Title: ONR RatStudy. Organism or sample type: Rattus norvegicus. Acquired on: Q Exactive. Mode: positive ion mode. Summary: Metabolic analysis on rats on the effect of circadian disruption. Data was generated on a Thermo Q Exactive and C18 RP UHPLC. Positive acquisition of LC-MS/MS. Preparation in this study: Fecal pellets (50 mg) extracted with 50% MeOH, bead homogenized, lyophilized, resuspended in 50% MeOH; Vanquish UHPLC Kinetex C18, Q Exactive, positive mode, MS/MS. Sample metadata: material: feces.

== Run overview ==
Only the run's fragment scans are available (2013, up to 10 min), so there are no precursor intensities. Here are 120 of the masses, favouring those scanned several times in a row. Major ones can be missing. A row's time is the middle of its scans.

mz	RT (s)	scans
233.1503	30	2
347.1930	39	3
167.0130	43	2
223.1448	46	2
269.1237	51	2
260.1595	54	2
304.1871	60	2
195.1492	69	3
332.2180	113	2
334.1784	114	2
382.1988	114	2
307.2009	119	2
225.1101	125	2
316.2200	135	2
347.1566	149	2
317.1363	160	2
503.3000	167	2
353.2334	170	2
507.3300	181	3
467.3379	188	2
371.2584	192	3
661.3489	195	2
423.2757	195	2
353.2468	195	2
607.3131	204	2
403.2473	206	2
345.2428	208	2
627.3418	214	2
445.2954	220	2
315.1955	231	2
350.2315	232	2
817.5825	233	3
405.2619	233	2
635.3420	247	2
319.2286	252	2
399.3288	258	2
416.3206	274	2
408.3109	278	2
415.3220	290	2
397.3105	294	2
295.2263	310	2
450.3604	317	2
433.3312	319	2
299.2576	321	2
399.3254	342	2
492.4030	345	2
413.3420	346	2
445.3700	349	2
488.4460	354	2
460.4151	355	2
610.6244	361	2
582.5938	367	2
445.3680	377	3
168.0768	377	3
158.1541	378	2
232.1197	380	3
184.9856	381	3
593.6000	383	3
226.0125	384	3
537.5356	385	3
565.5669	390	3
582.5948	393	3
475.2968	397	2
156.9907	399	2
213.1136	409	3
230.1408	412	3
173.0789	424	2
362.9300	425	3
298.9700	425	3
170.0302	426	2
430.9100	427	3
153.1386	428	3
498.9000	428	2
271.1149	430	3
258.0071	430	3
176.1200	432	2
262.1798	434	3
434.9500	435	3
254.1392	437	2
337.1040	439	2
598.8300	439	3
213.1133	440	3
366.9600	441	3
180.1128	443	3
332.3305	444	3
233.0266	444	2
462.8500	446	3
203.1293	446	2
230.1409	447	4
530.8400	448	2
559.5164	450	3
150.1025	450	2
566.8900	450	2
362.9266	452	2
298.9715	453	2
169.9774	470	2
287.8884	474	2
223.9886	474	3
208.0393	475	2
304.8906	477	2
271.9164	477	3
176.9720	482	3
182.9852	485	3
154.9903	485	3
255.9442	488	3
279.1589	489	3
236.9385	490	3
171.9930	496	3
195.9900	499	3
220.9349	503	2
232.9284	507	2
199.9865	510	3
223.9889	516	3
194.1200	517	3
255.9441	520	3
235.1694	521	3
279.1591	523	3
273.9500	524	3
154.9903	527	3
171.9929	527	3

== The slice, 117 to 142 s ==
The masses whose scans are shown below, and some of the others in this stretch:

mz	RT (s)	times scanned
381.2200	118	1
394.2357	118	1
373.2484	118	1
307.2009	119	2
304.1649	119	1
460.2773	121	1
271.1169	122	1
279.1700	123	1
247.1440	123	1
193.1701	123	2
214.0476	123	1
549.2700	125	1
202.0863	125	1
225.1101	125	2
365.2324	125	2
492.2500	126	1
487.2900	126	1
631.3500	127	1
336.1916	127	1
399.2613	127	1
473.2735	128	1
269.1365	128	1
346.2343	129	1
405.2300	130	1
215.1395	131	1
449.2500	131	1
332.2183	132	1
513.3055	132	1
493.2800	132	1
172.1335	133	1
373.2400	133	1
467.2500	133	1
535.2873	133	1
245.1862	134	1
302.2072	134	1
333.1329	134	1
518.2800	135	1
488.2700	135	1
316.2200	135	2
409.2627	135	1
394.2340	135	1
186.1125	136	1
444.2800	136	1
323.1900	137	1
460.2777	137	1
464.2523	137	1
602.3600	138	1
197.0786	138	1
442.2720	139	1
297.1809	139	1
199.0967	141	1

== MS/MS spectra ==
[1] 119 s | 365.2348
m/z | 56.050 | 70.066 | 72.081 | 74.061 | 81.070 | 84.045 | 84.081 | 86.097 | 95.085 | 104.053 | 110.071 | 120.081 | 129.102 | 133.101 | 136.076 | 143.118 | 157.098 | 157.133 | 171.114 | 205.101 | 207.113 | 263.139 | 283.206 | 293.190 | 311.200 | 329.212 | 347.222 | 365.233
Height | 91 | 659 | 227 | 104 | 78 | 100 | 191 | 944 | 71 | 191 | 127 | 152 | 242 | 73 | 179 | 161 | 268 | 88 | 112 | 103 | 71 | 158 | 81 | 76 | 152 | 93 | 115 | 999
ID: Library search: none. Tentative formulas, best first: C20H34N2O2P+, score 0.09. By mass alone: 133.101 C10H13+, 120.081 C8H10N+, 95.085 C7H11+, 86.097 C5H12N+, 84.081 C5H10N+, 84.045 C4H6NO+, 81.070 C6H9+, 74.061 C3H8NO+, 72.081 C4H10N+, 70.066 C4H8N+, 56.050 C3H6N+.

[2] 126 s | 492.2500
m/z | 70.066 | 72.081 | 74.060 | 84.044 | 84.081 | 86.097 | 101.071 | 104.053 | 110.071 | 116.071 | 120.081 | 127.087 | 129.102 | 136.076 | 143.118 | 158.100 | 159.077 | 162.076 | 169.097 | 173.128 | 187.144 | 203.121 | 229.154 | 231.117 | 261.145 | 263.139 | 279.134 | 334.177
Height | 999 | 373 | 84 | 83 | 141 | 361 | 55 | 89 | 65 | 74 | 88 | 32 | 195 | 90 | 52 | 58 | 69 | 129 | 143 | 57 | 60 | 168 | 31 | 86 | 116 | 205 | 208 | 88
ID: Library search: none. Tentative formulas, best first: C28H34N3O5+, score 0.24. By mass alone: 159.077 C6H11N2O3+, 129.102 C6H13N2O+, 120.081 C8H10N+, 116.071 C5H10NO2+, 101.071 C4H9N2O+, 86.097 C5H12N+, 84.081 C5H10N+, 84.044 C4H6NO+, 74.060 C3H8NO+, 72.081 C4H10N+, 70.066 C4H8N+.

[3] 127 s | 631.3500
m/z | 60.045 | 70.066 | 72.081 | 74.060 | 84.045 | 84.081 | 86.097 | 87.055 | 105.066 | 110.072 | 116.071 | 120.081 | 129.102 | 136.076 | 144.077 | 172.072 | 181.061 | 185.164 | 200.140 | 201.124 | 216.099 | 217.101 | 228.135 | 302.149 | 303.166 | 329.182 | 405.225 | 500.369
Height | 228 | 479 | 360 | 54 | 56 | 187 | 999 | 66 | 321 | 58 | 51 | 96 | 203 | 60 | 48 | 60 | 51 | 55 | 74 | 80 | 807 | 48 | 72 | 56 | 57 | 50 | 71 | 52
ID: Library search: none. Formula: undetermined. By mass alone: 136.076 C8H10NO+, 120.081 C8H10N+, 116.071 C5H10NO2+, 87.055 C3H7N2O+, 86.097 C5H12N+, 84.081 C5H10N+, 84.045 C4H6NO+, 74.060 C3H8NO+, 72.081 C4H10N+, 70.066 C4H8N+, 60.045 C2H6NO+.

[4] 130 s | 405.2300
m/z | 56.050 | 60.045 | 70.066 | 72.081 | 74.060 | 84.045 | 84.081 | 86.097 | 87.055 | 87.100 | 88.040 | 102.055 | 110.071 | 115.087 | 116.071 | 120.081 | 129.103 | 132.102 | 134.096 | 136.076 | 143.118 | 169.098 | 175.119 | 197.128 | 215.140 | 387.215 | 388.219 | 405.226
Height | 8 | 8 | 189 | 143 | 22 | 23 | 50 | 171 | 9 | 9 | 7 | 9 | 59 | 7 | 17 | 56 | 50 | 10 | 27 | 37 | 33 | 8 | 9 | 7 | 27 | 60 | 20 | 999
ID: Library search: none. Formula: undetermined. By mass alone: 143.118 C7H15N2O+, 134.096 C9H12N+, 132.102 C6H14NO2+, 129.103 C6H13N2O+, 120.081 C8H10N+, 116.071 C5H10NO2+, 86.097 C5H12N+, 84.081 C5H10N+, 84.045 C4H6NO+, 74.060 C3H8NO+, 72.081 C4H10N+, 70.066 C4H8N+.

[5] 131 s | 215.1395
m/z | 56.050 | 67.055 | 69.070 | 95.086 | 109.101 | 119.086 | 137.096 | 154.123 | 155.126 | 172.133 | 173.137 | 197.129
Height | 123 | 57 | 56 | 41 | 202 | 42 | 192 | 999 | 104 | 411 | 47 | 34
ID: Likely Dethiobiotin, CC1NC(=O)NC1CCCCCC(=O)O (C10H18N2O3, [M+H]+). (p = 0.78).
Peaks:
172.133: C9H18NO2+ (HNCO lost)
154.123: C9H16NO+ (CH3NO2 lost)
137.096: C9H13O+ (CH6N2O2 lost)
119.086: C9H11+
109.101: C8H13+ (C2H6N2O3 lost)
95.086: C7H11+ (C3H8N2O3 lost)
69.070: C5H9+ (C5H10N2O3 lost)
67.055: C5H7+ (C5H12N2O3 lost)
56.050: C3H6N+ (C7H13NO3 lost)
Ranked candidates for C10H18N2O3 [M+H]+:
Dethiobiotin, CC1NC(=O)NC1CCCCCC(=O)O: 0.78
something else: 0.22

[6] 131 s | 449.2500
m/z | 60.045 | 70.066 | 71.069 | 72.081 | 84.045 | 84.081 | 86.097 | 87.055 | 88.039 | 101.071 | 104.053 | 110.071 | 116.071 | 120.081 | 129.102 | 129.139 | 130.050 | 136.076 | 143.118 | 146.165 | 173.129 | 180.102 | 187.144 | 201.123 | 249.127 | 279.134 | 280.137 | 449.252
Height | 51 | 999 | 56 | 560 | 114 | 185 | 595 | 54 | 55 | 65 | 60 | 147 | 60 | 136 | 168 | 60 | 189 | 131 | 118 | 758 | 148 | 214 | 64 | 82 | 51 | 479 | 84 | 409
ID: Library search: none. Tentative formulas, best first: C21H33N6O5+, score 0.14. By mass alone: 146.165 C7H20N3+, 143.118 C7H15N2O+, 136.076 C8H10NO+, 130.050 C5H8NO3+, 129.139 C7H17N2+, 129.102 C6H13N2O+, 120.081 C8H10N+, 116.071 C5H10NO2+, 101.071 C4H9N2O+, 88.039 C3H6NO2+, 87.055 C3H7N2O+, 86.097 C5H12N+, 84.081 C5H10N+, 84.045 C4H6NO+, 72.081 C4H10N+, 70.066 C4H8N+, 60.045 C2H6NO+.

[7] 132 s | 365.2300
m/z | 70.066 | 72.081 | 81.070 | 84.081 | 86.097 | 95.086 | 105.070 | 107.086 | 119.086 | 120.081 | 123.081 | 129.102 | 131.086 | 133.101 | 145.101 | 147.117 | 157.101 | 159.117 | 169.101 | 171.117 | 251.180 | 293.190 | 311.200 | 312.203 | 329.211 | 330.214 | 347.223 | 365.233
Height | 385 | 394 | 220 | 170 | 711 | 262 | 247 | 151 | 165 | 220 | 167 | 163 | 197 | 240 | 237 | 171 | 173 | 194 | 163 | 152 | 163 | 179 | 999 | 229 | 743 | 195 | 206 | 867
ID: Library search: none. Formula: undetermined. By mass alone: 171.117 C13H15+, 169.101 C13H13+, 159.117 C12H15+, 157.101 C12H13+, 147.117 C11H15+, 145.101 C11H13+, 133.101 C10H13+, 131.086 C10H11+, 120.081 C8H10N+, 119.086 C9H11+, 107.086 C8H11+, 105.070 C8H9+, 95.086 C7H11+, 86.097 C5H12N+, 84.081 C5H10N+, 81.070 C6H9+, 72.081 C4H10N+, 70.066 C4H8N+.

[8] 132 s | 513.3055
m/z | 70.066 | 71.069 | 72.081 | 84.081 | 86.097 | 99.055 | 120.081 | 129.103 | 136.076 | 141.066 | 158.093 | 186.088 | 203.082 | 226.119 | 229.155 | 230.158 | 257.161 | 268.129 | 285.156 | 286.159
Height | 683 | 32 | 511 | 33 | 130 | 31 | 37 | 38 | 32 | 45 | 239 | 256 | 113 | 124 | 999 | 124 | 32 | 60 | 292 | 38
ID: Likely formula C23H40N6O7 ([M+H]+, ion C23H41N6O7+). This scan alone may not settle the call. (p = 0.82).
Peaks:
285.156: C12H21N4O4+
268.129: C12H18N3O4+
229.155: C11H21N2O3+
226.119: C10H16N3O3+
203.082: C11H11N2O2+
186.088: C7H12N3O3+
158.093: C6H12N3O2+
141.066: C6H9N2O2+
86.097: C5H12N+
72.081: C4H10N+
70.066: C4H8N+
Ranked candidates for C23H40N6O7 [M+H]+:
CCC(C)C(NC(=O)C1CCCN1C(=O)C(NC(=O)C(C)NC(=O)C(N)CC(N)=O)C(C)C)C(=O)O (in silico): 0.08
CC(C)CC(NC(=O)C1CCCN1C(=O)C(NC(=O)C(C)NC(=O)C(N)CC(N)=O)C(C)C)C(=O)O (in silico): 0.03
something else: 0.89

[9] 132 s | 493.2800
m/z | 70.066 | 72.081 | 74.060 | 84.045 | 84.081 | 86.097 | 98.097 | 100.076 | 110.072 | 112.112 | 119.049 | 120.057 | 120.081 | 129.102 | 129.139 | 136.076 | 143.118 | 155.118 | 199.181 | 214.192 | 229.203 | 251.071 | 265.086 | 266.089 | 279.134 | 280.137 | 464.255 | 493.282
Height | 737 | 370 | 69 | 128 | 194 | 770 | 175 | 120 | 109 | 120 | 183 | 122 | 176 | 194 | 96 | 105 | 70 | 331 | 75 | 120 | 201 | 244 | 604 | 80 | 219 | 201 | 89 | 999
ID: Best ion formula, uncertain: C28H37N4O4+. (p = 0.50).
Peaks:
493.282: C28H37N4O4+ (precursor)
464.255: C27H34N3O4+ (CH3N lost)
279.134: C14H19N2O4+
265.086: C17H13O3+
251.071: C16H11O3+
229.203: C11H25N4O+
214.192: C11H24N3O+
199.181: C11H23N2O+
155.118: C8H15N2O+
143.118: C7H15N2O+
136.076: C8H10NO+
129.139: C7H17N2+
129.102: C6H13N2O+
120.081: C8H10N+
120.057: C8H8O+•
119.049: C8H7O+
112.112: C7H14N+
110.072: C5H8N3+
100.076: C5H10NO+
98.097: C6H12N+
86.097: C5H12N+
84.081: C5H10N+
84.045: C4H6NO+
74.060: C3H8NO+
72.081: C4H10N+
70.066: C4H8N+
Ranked candidates for C28H36N4O4 [M+H]+:
O=C1C2c3cc(ccc3OC2c2ccc(O)cc2)C2CC(O)=NCCCN1CCCCNCCCN2: 0.21
something else: 0.79

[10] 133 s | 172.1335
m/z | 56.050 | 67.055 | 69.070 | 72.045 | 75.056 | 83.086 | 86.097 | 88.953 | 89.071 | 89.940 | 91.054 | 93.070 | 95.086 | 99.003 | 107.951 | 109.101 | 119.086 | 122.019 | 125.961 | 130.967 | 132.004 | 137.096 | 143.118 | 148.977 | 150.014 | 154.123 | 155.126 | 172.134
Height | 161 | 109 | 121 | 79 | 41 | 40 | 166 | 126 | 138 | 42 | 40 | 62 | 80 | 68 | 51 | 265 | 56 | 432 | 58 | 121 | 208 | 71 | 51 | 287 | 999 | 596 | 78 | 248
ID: Likely formula C9H17NO2 ([M+H]+, ion C9H18NO2+). Much of the strong signal is not assigned to this ion.

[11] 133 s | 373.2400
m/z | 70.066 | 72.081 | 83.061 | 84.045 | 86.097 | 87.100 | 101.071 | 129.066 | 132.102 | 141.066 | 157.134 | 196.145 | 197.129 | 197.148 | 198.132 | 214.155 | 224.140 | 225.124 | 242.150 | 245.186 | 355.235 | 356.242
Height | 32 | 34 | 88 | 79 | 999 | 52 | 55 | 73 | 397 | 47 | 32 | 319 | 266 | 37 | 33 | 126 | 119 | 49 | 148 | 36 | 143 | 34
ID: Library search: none. Formula: undetermined. By mass alone: 129.066 C5H9N2O2+, 101.071 C4H9N2O+, 86.097 C5H12N+, 84.045 C4H6NO+, 83.061 C4H7N2+.

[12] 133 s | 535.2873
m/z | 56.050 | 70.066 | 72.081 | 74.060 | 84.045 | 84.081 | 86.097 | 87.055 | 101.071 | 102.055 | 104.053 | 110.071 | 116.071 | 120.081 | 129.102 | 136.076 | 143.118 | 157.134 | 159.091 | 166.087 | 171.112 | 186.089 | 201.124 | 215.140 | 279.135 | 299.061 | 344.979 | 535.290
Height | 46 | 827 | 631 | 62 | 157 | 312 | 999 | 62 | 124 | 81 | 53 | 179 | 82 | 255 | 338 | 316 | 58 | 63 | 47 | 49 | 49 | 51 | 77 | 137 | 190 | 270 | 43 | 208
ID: Elutes with scan 8, and together they fit one molecule, C23H40N6O7, as [M+H]+ there and [M+Na]+ here. The ion is then C23H40N6NaO7+.
Peaks:
535.290: C23H40N6NaO7+ (precursor)
299.061: C8H12N4NaO7+
201.124: C9H17N2O3+
186.089: C10H13NNaO+
171.112: C8H15N2O2+
166.087: C9H12NO2+
159.091: C10H11N2+
157.134: C8H17N2O+
143.118: C7H15N2O+
136.076: C8H10NO+
129.102: C6H13N2O+
120.081: C8H10N+
116.071: C5H10NO2+
110.071: C5H8N3+
102.055: C4H8NO2+
101.071: C4H9N2O+
87.055: C3H7N2O+
86.097: C5H12N+
84.081: C5H10N+
84.045: C4H6NO+
74.060: C3H8NO+
72.081: C4H10N+
70.066: C4H8N+
56.050: C3H6N+

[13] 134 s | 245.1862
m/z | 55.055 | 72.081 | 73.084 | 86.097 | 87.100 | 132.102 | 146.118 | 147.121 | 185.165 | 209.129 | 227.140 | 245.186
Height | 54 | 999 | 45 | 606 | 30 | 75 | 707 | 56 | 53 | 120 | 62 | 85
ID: Likely formula C12H24N2O3 ([M+H]+, ion C12H25N2O3+). (p = 0.99). Class: Carboxylic acids and derivatives.
Peaks:
245.186: C12H25N2O3+ (precursor)
185.165: C10H21N2O+ (C2H4O2 lost)
146.118: C7H16NO2+ (C5H9NO lost)
132.102: C6H14NO2+ (C6H11NO lost)
86.097: C5H12N+ (C7H13NO3 lost)
72.081: C4H10N+ (C8H15NO3 lost)
55.055: C4H7+ (C8H18N2O3 lost)

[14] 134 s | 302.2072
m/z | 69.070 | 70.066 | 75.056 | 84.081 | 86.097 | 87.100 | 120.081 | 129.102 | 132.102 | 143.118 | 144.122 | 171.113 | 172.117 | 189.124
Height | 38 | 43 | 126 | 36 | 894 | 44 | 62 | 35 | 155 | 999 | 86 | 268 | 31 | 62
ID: Likely formula C14H27N3O4 ([M+H]+, ion C14H28N3O4+). (p = 0.99).
Peaks:
189.124: C8H17N2O3+ (C6H11NO lost)
171.113: C8H15N2O2+ (C6H13NO2 lost)
143.118: C7H15N2O+ (C7H13NO3 lost)
132.102: C6H14NO2+ (C8H14N2O2 lost)
120.081: C8H10N+
86.097: C5H12N+
75.056: C2H7N2O+
70.066: C4H8N+
Ranked candidates for C14H27N3O4 [M+H]+:
Gly-Ile-Ile, CCC(C)C(NC(=O)C(NC(=O)CN)C(C)CC)C(=O)O: 0.17
Gly-Leu-Ile, CCC(C)C(NC(=O)C(CC(C)C)NC(=O)CN)C(=O)O: 0.05
Gly-Ile-Leu, CCC(C)C(NC(=O)CN)C(=O)NC(CC(C)C)C(=O)O: 0.04
something else: 0.74

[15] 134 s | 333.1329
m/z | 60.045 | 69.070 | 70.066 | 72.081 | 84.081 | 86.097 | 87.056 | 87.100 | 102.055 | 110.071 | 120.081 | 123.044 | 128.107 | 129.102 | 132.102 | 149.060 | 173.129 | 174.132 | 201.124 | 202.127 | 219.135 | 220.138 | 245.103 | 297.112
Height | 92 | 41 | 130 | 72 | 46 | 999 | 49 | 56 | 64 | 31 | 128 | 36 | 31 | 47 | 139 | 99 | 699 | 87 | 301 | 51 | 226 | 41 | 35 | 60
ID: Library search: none. Formula: undetermined. By mass alone: 132.102 C6H14NO2+, 120.081 C8H10N+, 102.055 C4H8NO2+, 86.097 C5H12N+, 72.081 C4H10N+, 70.066 C4H8N+, 60.045 C2H6NO+.

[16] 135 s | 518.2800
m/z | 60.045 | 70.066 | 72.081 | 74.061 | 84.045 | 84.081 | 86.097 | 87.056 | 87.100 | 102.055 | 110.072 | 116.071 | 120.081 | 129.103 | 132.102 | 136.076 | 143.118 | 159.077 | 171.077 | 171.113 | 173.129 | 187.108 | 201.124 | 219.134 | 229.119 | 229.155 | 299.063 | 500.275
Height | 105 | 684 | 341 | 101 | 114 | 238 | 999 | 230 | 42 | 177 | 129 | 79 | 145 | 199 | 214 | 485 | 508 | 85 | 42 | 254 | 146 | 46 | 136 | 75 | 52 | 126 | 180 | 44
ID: Likely formula C22H39N5O9 ([M+H]+, ion C22H40N5O9+). This scan alone may not settle the call. (p = 0.80).
Peaks:
500.275: C22H38N5O8+ (H2O lost)
299.063: C12H13NO8+•
229.155: C11H21N2O3+
229.119: C10H17N2O4+
219.134: C9H19N2O4+
201.124: C9H17N2O3+
187.108: C8H15N2O3+
173.129: C8H17N2O2+
171.113: C8H15N2O2+
171.077: C7H11N2O3+
159.077: C6H11N2O3+
143.118: C7H15N2O+
136.076: C8H10NO+
132.102: C6H14NO2+
129.103: C6H13N2O+
120.081: C8H10N+
116.071: C5H10NO2+
110.072: C5H8N3+
102.055: C4H8NO2+
87.056: C3H7N2O+
86.097: C5H12N+
84.081: C5H10N+
84.045: C4H6NO+
74.061: C3H8NO+
72.081: C4H10N+
70.066: C4H8N+
60.045: C2H6NO+

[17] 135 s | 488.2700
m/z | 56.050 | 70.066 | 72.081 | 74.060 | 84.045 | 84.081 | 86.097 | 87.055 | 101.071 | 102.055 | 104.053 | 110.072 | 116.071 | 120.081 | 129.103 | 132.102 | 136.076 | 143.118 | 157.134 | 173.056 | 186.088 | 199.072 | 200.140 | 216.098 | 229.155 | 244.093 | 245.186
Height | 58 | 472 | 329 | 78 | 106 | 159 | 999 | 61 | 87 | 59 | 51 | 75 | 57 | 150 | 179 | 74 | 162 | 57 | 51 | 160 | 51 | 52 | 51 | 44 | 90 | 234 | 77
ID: Best ion formula, uncertain: C21H38N5O8+. (p = 0.61).
Peaks:
245.186: C12H25N2O3+
244.093: C9H14N3O5+
229.155: C11H21N2O3+
216.098: C8H14N3O4+
200.140: C9H18N3O2+
199.072: C8H11N2O4+
186.088: C7H12N3O3+
173.056: C6H9N2O4+
157.134: C8H17N2O+
143.118: C7H15N2O+
136.076: C8H10NO+
132.102: C6H14NO2+
129.103: C6H13N2O+
120.081: C8H10N+
116.071: C5H10NO2+
110.072: C5H8N3+
102.055: C4H8NO2+
101.071: C4H9N2O+
87.055: C3H7N2O+
86.097: C5H12N+
84.081: C5H10N+
84.045: C4H6NO+
74.060: C3H8NO+
72.081: C4H10N+
70.066: C4H8N+
56.050: C3H6N+

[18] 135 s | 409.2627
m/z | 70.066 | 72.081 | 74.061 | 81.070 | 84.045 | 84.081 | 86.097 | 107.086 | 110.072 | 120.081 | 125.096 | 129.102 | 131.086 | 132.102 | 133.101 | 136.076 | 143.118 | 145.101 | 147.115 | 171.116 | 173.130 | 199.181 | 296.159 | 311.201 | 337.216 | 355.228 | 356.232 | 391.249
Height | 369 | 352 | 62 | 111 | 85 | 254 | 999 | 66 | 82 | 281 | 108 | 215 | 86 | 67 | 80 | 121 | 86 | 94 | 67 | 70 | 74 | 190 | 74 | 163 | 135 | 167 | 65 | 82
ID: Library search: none. Tentative formulas, best first: C21H37N4O2S+, score 0.11. By mass alone: 145.101 C11H13+, 136.076 C8H10NO+, 133.101 C10H13+, 131.086 C10H11+, 120.081 C8H10N+, 107.086 C8H11+, 86.097 C5H12N+, 84.081 C5H10N+, 84.045 C4H6NO+, 81.070 C6H9+, 74.061 C3H8NO+, 72.081 C4H10N+, 70.066 C4H8N+.

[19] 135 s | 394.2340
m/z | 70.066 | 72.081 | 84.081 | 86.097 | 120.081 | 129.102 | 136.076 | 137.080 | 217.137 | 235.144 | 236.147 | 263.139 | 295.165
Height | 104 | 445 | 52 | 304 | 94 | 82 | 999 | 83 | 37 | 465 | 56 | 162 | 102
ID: Likely formula C20H31N3O5 ([M+H]+, ion C20H32N3O5+). (p = 0.98).
Peaks:
295.165: C15H23N2O4+ (C5H9NO lost)
263.139: C14H19N2O3+ (C6H13NO2 lost)
235.144: C13H19N2O2+ (C7H13NO3 lost)
136.076: C8H10NO+
129.102: C6H13N2O+
120.081: C8H10N+
86.097: C5H12N+
84.081: C5H10N+
72.081: C4H10N+
70.066: C4H8N+
Ranked candidates for C20H31N3O5 [M+H]+:
Tyr-Val-Leu, CC(C)CC(NC(=O)C(NC(=O)C(N)Cc1ccc(O)cc1)C(C)C)C(=O)O: 0.07
Val-Tyr-Ile, CCC(C)C(NC(=O)C(Cc1ccc(O)cc1)NC(=O)C(N)C(C)C)C(=O)O: 0.03
something else: 0.90

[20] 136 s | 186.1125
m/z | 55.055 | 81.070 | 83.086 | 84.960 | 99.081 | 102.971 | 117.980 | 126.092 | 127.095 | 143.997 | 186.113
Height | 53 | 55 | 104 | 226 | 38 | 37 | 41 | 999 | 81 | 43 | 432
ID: Likely formula C9H15NO3 ([M+H]+, ion C9H16NO3+). (p = 0.89).
Peaks:
186.113: C9H16NO3+ (precursor)
126.092: C7H12NO+ (C2H4O2 lost)
83.086: C6H11+ (C3H5NO3 lost)
81.070: C6H9+ (C3H7NO3 lost)
55.055: C4H7+ (C5H9NO3 lost)

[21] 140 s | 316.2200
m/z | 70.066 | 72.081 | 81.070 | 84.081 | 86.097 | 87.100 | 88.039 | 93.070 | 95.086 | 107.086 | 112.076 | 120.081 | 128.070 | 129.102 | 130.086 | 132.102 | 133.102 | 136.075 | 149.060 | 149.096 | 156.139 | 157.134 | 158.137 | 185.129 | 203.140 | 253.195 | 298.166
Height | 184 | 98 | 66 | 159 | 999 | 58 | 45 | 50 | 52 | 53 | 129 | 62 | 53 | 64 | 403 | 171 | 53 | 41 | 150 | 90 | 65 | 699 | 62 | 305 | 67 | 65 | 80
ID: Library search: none. Formula: undetermined. By mass alone: 132.102 C6H14NO2+, 107.086 C8H11+, 95.086 C7H11+, 86.097 C5H12N+, 84.081 C5H10N+, 81.070 C6H9+, 72.081 C4H10N+, 70.066 C4H8N+.

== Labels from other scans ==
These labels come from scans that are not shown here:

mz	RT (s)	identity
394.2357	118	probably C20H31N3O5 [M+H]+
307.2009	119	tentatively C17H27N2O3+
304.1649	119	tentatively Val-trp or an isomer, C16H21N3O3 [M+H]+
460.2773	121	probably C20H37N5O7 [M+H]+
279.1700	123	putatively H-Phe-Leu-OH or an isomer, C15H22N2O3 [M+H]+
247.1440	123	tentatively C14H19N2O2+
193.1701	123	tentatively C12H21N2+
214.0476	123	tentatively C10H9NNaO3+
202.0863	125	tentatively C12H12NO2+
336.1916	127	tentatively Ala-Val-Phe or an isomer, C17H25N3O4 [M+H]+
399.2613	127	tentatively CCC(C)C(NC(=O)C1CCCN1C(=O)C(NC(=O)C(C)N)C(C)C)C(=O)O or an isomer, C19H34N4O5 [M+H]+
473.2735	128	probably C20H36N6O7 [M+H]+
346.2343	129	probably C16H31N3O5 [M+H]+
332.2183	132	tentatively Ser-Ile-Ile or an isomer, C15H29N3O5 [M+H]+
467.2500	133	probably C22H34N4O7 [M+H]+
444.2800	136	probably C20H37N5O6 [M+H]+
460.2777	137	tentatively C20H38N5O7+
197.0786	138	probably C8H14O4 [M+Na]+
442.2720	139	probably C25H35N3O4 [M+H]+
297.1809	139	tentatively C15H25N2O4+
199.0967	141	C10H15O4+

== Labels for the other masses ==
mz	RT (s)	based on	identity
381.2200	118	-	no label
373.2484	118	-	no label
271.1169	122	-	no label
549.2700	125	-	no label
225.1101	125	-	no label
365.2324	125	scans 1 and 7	no label
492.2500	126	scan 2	no label
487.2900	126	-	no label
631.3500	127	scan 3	no label
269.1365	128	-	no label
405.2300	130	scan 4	no label
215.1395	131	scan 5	likely Dethiobiotin, C10H18N2O3 [M+H]+
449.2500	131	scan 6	no label
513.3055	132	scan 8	probably C23H40N6O7 [M+H]+
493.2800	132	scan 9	tentatively C28H37N4O4+
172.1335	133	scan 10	probably C9H17NO2 [M+H]+ (the spectrum may be mixed)
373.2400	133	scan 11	no label
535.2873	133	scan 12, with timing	probably [M+Na]+ of the molecule that gives 513.3055 (C23H40N6O7)
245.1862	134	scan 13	probably C12H24N2O3 [M+H]+
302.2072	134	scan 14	probably C14H27N3O4 [M+H]+
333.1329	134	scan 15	no label
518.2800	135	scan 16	probably C22H39N5O9 [M+H]+
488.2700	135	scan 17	tentatively C21H38N5O8+
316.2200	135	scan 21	no label
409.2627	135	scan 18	no label
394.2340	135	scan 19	probably C20H31N3O5 [M+H]+
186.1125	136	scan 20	probably C9H15NO3 [M+H]+
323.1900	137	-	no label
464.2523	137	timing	probably [M+Na]+ of the molecule that gives 442.2720 (C25H35N3O4)
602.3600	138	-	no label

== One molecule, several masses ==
- At 132 s, 2 masses probably come from one molecule, C23H40N6O7: 513.3055 [M+H]+ and 535.2873 [M+Na]+.
- At 139 s, 2 masses probably come from one molecule, C25H35N3O4: 442.2720 [M+H]+ and 464.2523 [M+Na]+.